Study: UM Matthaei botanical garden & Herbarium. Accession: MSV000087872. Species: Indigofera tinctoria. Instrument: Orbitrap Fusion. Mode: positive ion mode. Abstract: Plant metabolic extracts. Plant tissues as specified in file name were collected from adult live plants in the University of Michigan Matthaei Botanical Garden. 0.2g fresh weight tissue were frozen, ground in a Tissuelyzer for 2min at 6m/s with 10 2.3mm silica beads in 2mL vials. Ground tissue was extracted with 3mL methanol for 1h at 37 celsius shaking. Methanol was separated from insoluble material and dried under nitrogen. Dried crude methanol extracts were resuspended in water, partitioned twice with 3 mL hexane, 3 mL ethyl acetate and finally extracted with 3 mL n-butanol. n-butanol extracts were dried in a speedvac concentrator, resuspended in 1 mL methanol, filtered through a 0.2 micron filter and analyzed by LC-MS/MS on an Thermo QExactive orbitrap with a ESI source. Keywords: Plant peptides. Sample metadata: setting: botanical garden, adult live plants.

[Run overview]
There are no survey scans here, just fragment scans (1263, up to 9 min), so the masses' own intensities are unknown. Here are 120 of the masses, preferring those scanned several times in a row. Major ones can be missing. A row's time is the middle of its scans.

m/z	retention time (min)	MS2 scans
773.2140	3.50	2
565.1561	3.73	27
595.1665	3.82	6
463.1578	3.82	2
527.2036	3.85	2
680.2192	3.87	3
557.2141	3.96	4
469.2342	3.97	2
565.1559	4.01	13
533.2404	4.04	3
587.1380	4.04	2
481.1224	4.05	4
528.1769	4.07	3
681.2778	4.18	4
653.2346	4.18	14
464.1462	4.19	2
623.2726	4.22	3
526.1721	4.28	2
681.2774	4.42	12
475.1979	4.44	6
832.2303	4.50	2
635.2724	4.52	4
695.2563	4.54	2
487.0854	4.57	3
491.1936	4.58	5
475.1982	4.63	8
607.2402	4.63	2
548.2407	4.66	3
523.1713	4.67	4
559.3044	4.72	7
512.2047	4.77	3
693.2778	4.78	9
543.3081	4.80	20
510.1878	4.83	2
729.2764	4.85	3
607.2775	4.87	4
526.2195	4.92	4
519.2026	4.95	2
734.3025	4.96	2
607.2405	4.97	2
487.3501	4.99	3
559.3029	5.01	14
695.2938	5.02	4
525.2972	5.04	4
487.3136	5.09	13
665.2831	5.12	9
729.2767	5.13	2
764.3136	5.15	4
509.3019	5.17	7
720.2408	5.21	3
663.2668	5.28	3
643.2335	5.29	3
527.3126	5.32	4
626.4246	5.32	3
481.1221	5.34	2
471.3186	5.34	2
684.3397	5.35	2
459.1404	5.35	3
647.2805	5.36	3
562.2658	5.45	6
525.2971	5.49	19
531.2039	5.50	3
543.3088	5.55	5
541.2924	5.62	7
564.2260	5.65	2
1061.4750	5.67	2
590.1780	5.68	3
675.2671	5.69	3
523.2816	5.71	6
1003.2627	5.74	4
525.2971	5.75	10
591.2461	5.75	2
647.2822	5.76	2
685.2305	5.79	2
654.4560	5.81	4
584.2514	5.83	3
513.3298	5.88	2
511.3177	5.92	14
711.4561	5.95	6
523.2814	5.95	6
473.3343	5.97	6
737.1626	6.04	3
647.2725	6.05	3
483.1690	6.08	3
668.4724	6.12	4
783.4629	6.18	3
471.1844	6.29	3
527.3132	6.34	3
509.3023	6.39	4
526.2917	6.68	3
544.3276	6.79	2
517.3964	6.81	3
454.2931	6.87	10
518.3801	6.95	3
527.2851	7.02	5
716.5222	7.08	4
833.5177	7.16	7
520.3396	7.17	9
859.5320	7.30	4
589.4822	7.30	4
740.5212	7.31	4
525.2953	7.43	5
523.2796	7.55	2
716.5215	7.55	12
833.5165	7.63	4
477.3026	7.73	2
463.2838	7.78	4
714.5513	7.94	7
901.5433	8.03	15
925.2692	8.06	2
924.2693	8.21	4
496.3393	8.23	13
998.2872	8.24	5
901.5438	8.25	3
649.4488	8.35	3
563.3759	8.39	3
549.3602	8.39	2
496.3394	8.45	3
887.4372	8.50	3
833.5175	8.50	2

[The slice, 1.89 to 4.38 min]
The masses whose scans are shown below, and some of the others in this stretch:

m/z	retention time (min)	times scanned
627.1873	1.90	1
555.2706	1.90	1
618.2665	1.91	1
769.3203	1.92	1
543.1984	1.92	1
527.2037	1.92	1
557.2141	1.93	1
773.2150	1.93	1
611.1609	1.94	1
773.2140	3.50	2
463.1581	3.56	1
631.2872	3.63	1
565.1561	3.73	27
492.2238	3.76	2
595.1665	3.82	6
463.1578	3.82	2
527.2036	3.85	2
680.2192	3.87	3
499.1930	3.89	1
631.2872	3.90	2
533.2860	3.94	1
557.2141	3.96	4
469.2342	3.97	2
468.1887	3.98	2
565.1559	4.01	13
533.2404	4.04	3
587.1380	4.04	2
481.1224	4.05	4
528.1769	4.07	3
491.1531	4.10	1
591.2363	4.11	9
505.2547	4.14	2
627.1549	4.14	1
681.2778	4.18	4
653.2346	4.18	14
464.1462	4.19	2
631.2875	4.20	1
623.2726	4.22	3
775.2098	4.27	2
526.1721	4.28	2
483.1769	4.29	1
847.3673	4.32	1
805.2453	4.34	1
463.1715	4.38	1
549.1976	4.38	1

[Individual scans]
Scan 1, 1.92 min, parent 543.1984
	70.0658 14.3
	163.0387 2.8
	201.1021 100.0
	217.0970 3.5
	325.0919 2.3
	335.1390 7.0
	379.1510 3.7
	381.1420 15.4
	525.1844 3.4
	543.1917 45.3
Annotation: Small ions: 70.0658 C4H8N+. Tentative formulas, best first: C27H31N2O10+, score 0.23. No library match.

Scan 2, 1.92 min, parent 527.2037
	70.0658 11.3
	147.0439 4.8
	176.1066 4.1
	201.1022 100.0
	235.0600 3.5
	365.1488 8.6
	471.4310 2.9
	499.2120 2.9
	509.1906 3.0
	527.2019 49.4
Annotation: Small ions: 70.0658 C4H8N+. Tentative formulas, best first: C27H31N2O9+, score 0.17. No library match.

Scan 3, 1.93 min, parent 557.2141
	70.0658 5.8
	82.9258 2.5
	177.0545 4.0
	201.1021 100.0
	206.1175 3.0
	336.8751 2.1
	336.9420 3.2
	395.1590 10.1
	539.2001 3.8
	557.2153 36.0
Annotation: Small ions: 70.0658 C4H8N+. Tentative formulas, best first: C28H33N2O10+, score 0.22. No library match.

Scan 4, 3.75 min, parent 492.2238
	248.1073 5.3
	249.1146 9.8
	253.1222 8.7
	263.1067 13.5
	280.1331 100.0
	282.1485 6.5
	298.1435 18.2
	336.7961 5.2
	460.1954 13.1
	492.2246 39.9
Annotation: C25H34NO9+; most likely C25H33NO9 as [M+H]+. No structure assigned. Confidence 0.95.
Annotated peaks:
- 248.1073 = C17H14NO+
- 253.1222 = C17H17O2+
- 263.1067 = C18H15O2+
- 280.1331 = C18H18NO2+
- 282.1485 = C18H20NO2+
- 298.1435 = C18H20NO3+
- 460.1954 = C24H30NO8+
- 492.2246 = C25H34NO9+ precursor

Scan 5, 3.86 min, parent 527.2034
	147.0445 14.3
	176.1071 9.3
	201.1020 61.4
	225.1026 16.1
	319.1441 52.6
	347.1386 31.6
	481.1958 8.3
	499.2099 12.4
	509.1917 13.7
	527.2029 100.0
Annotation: C27H31N2O9+; most likely C27H30N2O9 as [M+H]+. No structure assigned. Confidence 0.92.
Annotated peaks:
- 147.0445 = C9H7O2+
- 176.1071 = C11H14NO+
- 201.1020 = C12H13N2O+
- 225.1026 = C14H13N2O+
- 319.1441 = C20H19N2O2+
- 347.1386 = C21H19N2O3+
- 481.1958 = C26H29N2O7+
- 499.2099 = C26H31N2O8+
- 509.1917 = C27H29N2O8+
- 527.2029 = C27H31N2O9+ precursor

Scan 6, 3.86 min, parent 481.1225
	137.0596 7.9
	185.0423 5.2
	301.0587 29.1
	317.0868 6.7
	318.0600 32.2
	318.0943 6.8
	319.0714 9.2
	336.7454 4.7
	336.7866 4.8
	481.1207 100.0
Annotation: Precursor loses C6H10O5 to 319.0714, C6H12O6 to 301.0587. Tentative formulas, best first: C22H22N2NaO9+, score 0.14. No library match.

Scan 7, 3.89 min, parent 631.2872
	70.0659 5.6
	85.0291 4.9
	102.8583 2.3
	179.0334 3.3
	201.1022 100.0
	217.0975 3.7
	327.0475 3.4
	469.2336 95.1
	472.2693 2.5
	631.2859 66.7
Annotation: Precursor loses C6H10O5 to 469.2336. Small ions: 70.0659 C4H8N+. Tentative formulas, best first: C32H43N2O11+, score 0.10. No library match.

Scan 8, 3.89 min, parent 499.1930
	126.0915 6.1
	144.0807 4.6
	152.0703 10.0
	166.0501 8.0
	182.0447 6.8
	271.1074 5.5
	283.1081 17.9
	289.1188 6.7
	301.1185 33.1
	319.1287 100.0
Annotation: C22H31N2O11+; most likely C22H30N2O11 as [M+H]+. No structure assigned. Confidence 0.85.
Annotated peaks:
- 126.0915 = C7H12NO+
- 144.0807 = C10H10N+
- 152.0703 = C8H10NO2+
- 166.0501 = C8H8NO3+
- 182.0447 = C8H8NO4+
- 271.1074 = C15H15N2O3+
- 289.1188 = C15H17N2O4+
- 301.1185 = C16H17N2O4+
- 319.1287 = C16H19N2O5+

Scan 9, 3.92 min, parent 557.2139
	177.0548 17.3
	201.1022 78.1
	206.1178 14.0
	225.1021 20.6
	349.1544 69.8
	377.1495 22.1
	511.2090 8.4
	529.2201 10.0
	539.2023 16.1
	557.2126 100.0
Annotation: Tentative composition C28H33N2O10+. Confidence 0.76.
Annotated peaks:
- 177.0548 = C10H9O3+
- 201.1022 = C12H13N2O+
- 206.1178 = C12H16NO2+
- 225.1021 = C14H13N2O+
- 349.1544 = C21H21N2O3+
- 377.1495 = C22H21N2O4+
- 511.2090 = C27H31N2O8+
- 529.2201 = C27H33N2O9+
- 539.2023 = C28H31N2O9+
- 557.2126 = C28H33N2O10+ precursor

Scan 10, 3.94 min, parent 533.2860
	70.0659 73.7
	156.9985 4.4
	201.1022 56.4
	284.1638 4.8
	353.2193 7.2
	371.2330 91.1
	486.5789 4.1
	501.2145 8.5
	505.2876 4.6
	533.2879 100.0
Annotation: Tentative composition C28H41N2O8+. Confidence 0.75.
Ranked candidates for C28H40N2O8 [M+H]+:
- Cc1cc(-c2cccc(OC3OC(CO)C(O)C(O)C3O)c2NC(=O)CCCCCCCCCO)ccn1 (in silico): 0.08
- CCC12CCCN3CCC4(c5ccc(OC6OC(CO)C(O)C(O)C6O)c(OC)c5N(C(C)=O)C4CC1)C32 (in silico): 0.03
- none of these: 0.89
Annotated peaks:
- 70.0659 = C4H8N+
- 201.1022 = C12H13N2O+
- 284.1638 = C18H22NO2+
- 371.2330 = C22H31N2O3+
- 533.2879 = C28H41N2O8+ precursor

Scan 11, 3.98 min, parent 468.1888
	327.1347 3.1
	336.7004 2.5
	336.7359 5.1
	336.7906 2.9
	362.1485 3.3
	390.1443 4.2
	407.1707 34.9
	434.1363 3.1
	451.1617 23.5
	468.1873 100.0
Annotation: Tentative composition C22H30NO10+. This scan alone may not settle the call. Confidence 0.69.
Annotated peaks:
- 407.1707 = C21H27O8+
- 451.1617 = C22H27O10+
- 468.1873 = C22H30NO10+ precursor

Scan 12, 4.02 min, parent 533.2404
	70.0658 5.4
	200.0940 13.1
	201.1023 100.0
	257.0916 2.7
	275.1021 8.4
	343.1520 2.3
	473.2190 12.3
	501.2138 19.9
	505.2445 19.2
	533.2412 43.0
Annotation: Tentative composition C29H33N4O6+. Confidence 0.51.
Ranked candidates for C29H32N4O6 [M+H]+:
- COC(=O)CC(c1ccc2c(c1)n(C)c(=O)n2C)c1oc(CN2CCN(c3ccccc3)CC2)cc(=O)c1O (in silico): 0.13
- none of these: 0.87
Annotated peaks:
- 70.0658 = C4H8N+
- 200.0940 = C12H12N2O+•
- 201.1023 = C12H13N2O+
- 275.1021 = C14H15N2O4+
- 473.2190 = C27H29N4O4+
- 501.2138 = C28H29N4O5+
- 505.2445 = C28H33N4O5+
- 533.2412 = C29H33N4O6+ precursor

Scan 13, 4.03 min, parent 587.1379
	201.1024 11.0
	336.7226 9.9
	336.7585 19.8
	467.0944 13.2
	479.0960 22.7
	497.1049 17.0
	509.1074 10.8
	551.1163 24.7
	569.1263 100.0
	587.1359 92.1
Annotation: [M+Na]+ of C26H28O14; best candidate, uncertain: Schaftoside, O=c1cc(-c2ccc(O)cc2)oc2c(C3OCC(O)C(O)C3O)c(O)c(C3OC(CO)C(O)C(O)C3O)c(O)c12. Confidence 0.58. Likely class: Flavonoids.
Ranked candidates for C26H28O14 [M+Na]+:
- Schaftoside, O=c1cc(-c2ccc(O)cc2)oc2c(C3OCC(O)C(O)C3O)c(O)c(C3OC(CO)C(O)C(O)C3O)c(O)c12: 0.58
- Isoschaftoside, O=c1cc(-c2ccc(O)cc2)oc2c(C3OC(CO)C(O)C(O)C3O)c(O)c(C3OCC(O)C(O)C3O)c(O)c12: 0.11
- COc1ccc(-c2cc(=O)c3c(O)c(C4OCC(O)C(O)C4O)c(O)c(C4OCC(O)C(O)C4O)c3o2)cc1O: 0.03
- none of these: 0.28
Annotated peaks:
- 467.0944 = C22H20NaO10+
- 497.1049 = C23H22NaO11+
- 569.1263 = C26H26NaO13+
- 587.1359 = C26H28NaO14+ precursor

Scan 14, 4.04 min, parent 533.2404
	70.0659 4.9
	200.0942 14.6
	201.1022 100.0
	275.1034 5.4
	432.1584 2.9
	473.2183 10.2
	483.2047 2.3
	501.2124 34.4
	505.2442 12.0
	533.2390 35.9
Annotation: Tentative composition C29H33N4O6+. Confidence 0.51.
Ranked candidates for C29H32N4O6 [M+H]+:
- COC(=O)CC(c1ccc2c(c1)n(C)c(=O)n2C)c1oc(CN2CCN(c3ccccc3)CC2)cc(=O)c1O (in silico): 0.13
- none of these: 0.87
Annotated peaks:
- 70.0659 = C4H8N+
- 200.0942 = C12H12N2O+•
- 201.1022 = C12H13N2O+
- 275.1034 = C14H15N2O4+
- 473.2183 = C27H29N4O4+
- 501.2124 = C28H29N4O5+
- 505.2442 = C28H33N4O5+
- 533.2390 = C29H33N4O6+ precursor

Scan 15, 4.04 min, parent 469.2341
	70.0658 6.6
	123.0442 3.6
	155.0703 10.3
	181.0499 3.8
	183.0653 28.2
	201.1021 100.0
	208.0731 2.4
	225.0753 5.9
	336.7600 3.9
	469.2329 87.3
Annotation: Small ions: 70.0658 C4H8N+. Tentative formulas, best first: C26H33N2O6+, score 0.38. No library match.

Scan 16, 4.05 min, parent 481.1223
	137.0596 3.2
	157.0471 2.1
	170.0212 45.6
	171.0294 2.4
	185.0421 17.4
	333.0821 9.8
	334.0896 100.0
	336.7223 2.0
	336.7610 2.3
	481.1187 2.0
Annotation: Tentative formulas, best first: C22H22N2NaO9+, score 0.14. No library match.

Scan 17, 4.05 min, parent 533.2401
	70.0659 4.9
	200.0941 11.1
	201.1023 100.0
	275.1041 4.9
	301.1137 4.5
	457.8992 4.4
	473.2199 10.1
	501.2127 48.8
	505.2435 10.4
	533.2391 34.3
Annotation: Tentative composition C29H33N4O6+. Confidence 0.51.
Ranked candidates for C29H32N4O6 [M+H]+:
- COC(=O)CC(c1ccc2c(c1)n(C)c(=O)n2C)c1oc(CN2CCN(c3ccccc3)CC2)cc(=O)c1O (in silico): 0.13
- none of these: 0.87
Annotated peaks:
- 70.0659 = C4H8N+
- 200.0941 = C12H12N2O+•
- 201.1023 = C12H13N2O+
- 275.1041 = C14H15N2O4+
- 301.1137 = C11H17N4O6+
- 473.2199 = C27H29N4O4+
- 501.2127 = C28H29N4O5+
- 505.2435 = C28H33N4O5+
- 533.2391 = C29H33N4O6+ precursor

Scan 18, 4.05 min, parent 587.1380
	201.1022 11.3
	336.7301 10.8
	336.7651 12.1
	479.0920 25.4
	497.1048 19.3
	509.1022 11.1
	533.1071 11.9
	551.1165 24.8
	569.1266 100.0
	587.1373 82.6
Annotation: C26H28NaO14+; most likely C26H28O14 as [M+Na]+. No structure assigned. This scan alone may not settle the call. Confidence 0.75.
Annotated peaks:
- 497.1048 = C23H22NaO11+
- 569.1266 = C26H26NaO13+
- 587.1373 = C26H28NaO14+ precursor

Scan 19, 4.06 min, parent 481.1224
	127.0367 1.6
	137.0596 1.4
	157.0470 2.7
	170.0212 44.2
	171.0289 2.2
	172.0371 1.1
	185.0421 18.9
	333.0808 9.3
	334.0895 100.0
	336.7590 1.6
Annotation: Tentative formulas, best first: C22H22N2NaO9+, score 0.11. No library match.

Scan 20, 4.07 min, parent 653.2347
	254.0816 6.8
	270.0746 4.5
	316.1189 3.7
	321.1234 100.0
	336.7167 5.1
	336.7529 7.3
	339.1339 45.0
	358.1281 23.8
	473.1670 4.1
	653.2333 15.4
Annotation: Tentative formulas, best first: C33H37N2O12+, score 0.11. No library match.

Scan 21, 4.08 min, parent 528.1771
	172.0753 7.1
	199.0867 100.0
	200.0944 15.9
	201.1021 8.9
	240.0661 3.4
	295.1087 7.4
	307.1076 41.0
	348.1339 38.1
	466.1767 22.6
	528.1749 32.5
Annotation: Tentative formulas, best first: C29H26N3O7+, score 0.09. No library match.

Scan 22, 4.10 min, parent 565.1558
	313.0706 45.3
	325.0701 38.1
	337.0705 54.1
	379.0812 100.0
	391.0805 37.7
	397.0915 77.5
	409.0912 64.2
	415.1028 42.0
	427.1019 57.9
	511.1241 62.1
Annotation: Elutes with scan 13, and together they fit one molecule, C26H28O14, as [M+Na]+ there and [M+H]+ here. So this ion is probably C26H29O14+.
Annotated peaks:
- 313.0706 = C17H13O6+
- 325.0701 = C18H13O6+
- 337.0705 = C19H13O6+
- 397.0915 = C21H17O8+
- 415.1028 = C21H19O9+
- 427.1019 = C22H19O9+
- 511.1241 = C26H23O11+

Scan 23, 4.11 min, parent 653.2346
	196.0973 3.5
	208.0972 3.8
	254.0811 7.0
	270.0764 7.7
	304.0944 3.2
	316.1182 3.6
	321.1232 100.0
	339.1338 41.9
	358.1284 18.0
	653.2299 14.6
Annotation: Tentative formulas, best first: C33H37N2O12+, score 0.10. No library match.

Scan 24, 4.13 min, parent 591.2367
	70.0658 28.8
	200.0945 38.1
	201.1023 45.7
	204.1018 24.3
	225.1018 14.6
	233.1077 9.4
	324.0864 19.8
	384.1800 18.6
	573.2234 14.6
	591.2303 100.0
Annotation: Small ions: 70.0658 C4H8N+. Often a marker: 70.0658 (proline immonium); isomers are possible. Tentative formulas, best first: C32H35N2O9+, score 0.09. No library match.

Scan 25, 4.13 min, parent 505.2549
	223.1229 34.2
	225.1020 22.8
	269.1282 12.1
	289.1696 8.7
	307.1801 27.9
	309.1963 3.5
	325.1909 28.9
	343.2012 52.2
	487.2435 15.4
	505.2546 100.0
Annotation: C26H37N2O8+; most likely C26H36N2O8 as [M+H]+. No structure assigned. Confidence 0.73.
Annotated peaks:
- 223.1229 = C15H15N2+
- 225.1020 = C14H13N2O+
- 269.1282 = C16H17N2O2+
- 307.1801 = C20H23N2O+
- 309.1963 = C20H25N2O+
- 325.1909 = C20H25N2O2+
- 343.2012 = C20H27N2O3+
- 487.2435 = C26H35N2O7+
- 505.2546 = C26H37N2O8+ precursor

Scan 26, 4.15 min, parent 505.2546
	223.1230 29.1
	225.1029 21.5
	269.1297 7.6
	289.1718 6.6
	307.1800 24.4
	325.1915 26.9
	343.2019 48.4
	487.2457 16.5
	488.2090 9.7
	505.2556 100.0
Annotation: C26H37N2O8+; most likely C26H36N2O8 as [M+H]+. No structure assigned. Confidence 0.72.
Annotated peaks:
- 223.1230 = C15H15N2+
- 225.1029 = C14H13N2O+
- 269.1297 = C16H17N2O2+
- 307.1800 = C20H23N2O+
- 325.1915 = C20H25N2O2+
- 343.2019 = C20H27N2O3+
- 487.2457 = C26H35N2O7+
- 505.2556 = C26H37N2O8+ precursor

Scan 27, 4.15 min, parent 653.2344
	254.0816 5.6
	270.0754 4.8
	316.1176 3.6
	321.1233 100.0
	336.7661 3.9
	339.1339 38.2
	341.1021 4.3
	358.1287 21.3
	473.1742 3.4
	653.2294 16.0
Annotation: Tentative formulas, best first: C33H37N2O12+, score 0.11. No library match.

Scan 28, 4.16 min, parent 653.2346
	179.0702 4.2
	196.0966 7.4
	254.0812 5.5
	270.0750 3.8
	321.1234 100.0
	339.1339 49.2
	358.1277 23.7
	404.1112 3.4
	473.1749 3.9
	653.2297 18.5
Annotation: Tentative formulas, best first: C33H37N2O12+, score 0.10. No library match.

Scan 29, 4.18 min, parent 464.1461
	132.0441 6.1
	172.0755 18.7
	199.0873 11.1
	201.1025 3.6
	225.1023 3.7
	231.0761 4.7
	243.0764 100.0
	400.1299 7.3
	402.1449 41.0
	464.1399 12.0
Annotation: C24H22N3O7+; most likely C24H21N3O7 as [M+H]+. No structure assigned. Confidence 0.84.
Annotated peaks:
- 132.0441 = C8H6NO+
- 172.0755 = C11H10NO+
- 199.0873 = C12H11N2O+
- 231.0761 = C12H11N2O3+
- 243.0764 = C13H11N2O3+
- 400.1299 = C23H18N3O4+
- 402.1449 = C23H20N3O4+

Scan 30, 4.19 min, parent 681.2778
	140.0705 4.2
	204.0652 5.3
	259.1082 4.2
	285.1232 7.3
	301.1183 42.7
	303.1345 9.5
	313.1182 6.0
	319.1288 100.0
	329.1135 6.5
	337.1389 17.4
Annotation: Tentative formulas, best first: C39H41N2O9+, score 0.13. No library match.

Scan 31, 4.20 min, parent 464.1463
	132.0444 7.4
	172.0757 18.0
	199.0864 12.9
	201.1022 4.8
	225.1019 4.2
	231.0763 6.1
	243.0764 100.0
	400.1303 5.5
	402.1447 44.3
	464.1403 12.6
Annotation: C24H22N3O7+; most likely C24H21N3O7 as [M+H]+. No structure assigned. Confidence 0.84.
Annotated peaks:
- 132.0444 = C8H6NO+
- 172.0757 = C11H10NO+
- 199.0864 = C12H11N2O+
- 201.1022 = C12H13N2O+
- 225.1019 = C14H13N2O+
- 231.0763 = C12H11N2O3+
- 243.0764 = C13H11N2O3+
- 400.1303 = C23H18N3O4+
- 402.1447 = C23H20N3O4+
- 464.1403 = C24H22N3O7+ precursor

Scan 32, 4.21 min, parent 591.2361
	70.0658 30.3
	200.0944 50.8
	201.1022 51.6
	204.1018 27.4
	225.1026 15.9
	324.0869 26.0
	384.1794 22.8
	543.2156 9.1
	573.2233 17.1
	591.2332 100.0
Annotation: Small ions: 70.0658 C4H8N+. Often a marker: 70.0658 (proline immonium); isomers are possible. Tentative formulas, best first: C32H35N2O9+, score 0.28. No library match.

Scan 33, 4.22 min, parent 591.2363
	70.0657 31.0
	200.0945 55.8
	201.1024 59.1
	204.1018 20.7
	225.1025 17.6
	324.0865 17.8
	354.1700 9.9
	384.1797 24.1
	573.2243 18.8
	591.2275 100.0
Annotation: Precursor loses H2O to 573.2243. Small ions: 70.0657 C4H8N+. Often a marker: 70.0657 (proline immonium); isomers are possible. Tentative formulas, best first: C32H35N2O9+, score 0.11. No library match.

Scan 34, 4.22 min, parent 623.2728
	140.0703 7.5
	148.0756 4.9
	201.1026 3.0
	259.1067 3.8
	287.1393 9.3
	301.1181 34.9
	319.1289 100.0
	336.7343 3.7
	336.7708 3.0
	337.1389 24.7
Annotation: Tentative composition C32H39N4O9+. This scan alone may not settle the call. Confidence 0.65.
Annotated peaks:
- 140.0703 = C7H10NO2+
- 148.0756 = C9H10NO+
- 287.1393 = C16H19N2O3+
- 301.1181 = C16H17N2O4+
- 319.1289 = C16H19N2O5+
- 337.1389 = C16H21N2O6+

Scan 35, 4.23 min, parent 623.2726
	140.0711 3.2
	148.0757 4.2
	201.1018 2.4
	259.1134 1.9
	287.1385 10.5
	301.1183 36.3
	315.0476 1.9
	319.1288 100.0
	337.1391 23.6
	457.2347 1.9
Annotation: Tentative composition C32H39N4O9+. This scan alone may not settle the call. Confidence 0.68.
Annotated peaks:
- 148.0757 = C9H10NO+
- 287.1385 = C16H19N2O3+
- 301.1183 = C16H17N2O4+
- 319.1288 = C16H19N2O5+
- 337.1391 = C16H21N2O6+

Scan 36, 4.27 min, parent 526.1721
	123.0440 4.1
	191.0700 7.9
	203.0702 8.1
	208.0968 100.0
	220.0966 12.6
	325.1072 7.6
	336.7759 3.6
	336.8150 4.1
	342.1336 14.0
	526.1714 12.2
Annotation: Tentative formulas, best first: C27H28NO10+, score 0.49. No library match.

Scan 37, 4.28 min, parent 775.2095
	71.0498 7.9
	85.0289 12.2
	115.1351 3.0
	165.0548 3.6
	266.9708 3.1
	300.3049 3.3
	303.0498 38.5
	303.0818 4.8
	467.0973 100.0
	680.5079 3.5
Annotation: C36H39O19+; most likely C36H38O19 as [M+H]+. No structure assigned. Confidence 0.88.
Annotated peaks:
- 71.0498 = C4H7O+
- 85.0289 = C4H5O2+
- 303.0498 = C15H11O7+
- 467.0973 = C24H19O10+

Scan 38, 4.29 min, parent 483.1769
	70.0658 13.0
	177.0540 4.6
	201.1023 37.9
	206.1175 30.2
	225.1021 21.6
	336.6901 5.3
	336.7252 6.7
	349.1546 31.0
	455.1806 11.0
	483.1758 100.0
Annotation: Small ions: 70.0658 C4H8N+. Often a marker: 70.0658 (proline immonium); isomers are possible. Tentative formulas, best first: C25H27N2O8+, score 0.25; C26H31N2O3S2+, score 0.08. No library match.

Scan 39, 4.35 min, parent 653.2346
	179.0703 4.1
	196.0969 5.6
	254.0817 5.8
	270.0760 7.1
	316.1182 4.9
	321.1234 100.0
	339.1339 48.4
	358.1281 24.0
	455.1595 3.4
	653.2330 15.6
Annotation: Tentative formulas, best first: C33H37N2O12+, score 0.09. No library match.

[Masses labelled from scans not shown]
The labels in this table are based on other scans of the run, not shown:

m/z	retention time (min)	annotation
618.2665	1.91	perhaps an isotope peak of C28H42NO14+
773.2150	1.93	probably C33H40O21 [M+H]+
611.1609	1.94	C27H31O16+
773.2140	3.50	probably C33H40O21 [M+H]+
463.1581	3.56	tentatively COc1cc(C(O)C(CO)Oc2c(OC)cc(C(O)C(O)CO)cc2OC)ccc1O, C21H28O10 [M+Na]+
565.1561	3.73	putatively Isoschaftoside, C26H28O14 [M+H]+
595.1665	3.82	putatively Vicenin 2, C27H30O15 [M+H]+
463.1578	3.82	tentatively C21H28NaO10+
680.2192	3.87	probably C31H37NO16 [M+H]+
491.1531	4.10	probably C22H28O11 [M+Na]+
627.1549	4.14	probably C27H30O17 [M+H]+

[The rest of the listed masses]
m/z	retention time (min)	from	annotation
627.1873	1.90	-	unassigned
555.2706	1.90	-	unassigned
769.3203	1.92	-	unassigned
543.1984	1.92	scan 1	unassigned
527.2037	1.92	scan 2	unassigned
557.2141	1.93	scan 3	unassigned
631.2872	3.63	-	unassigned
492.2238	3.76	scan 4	probably C25H33NO9 [M+H]+
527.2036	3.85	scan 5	probably C27H30N2O9 [M+H]+
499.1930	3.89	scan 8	probably C22H30N2O11 [M+H]+
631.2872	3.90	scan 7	unassigned
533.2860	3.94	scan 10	tentatively C28H41N2O8+
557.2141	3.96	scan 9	tentatively C28H33N2O10+
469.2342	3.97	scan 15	unassigned
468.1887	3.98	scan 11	tentatively C22H30NO10+
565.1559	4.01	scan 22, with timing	probably [M+H]+ of the molecule that gives 587.1380 (tentatively Schaftoside)
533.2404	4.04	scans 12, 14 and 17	tentatively C29H33N4O6+
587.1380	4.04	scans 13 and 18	tentatively Schaftoside, C26H28O14 [M+Na]+
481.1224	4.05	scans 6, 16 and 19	unassigned
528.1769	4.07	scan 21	unassigned
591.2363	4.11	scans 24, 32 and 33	unassigned
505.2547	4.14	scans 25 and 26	probably C26H36N2O8 [M+H]+
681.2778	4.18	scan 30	unassigned
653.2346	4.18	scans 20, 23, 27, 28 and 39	unassigned
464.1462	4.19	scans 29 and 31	probably C24H21N3O7 [M+H]+
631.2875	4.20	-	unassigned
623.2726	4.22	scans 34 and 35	tentatively C32H39N4O9+
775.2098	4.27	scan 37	probably C36H38O19 [M+H]+
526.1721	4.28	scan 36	unassigned
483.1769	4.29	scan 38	unassigned
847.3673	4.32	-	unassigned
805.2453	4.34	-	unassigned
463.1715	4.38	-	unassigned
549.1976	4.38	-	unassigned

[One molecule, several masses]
- At 4.04 min, 2 masses probably come from one molecule, tentatively Schaftoside (C26H28O14): 587.1380 [M+Na]+ and 565.1559 [M+H]+.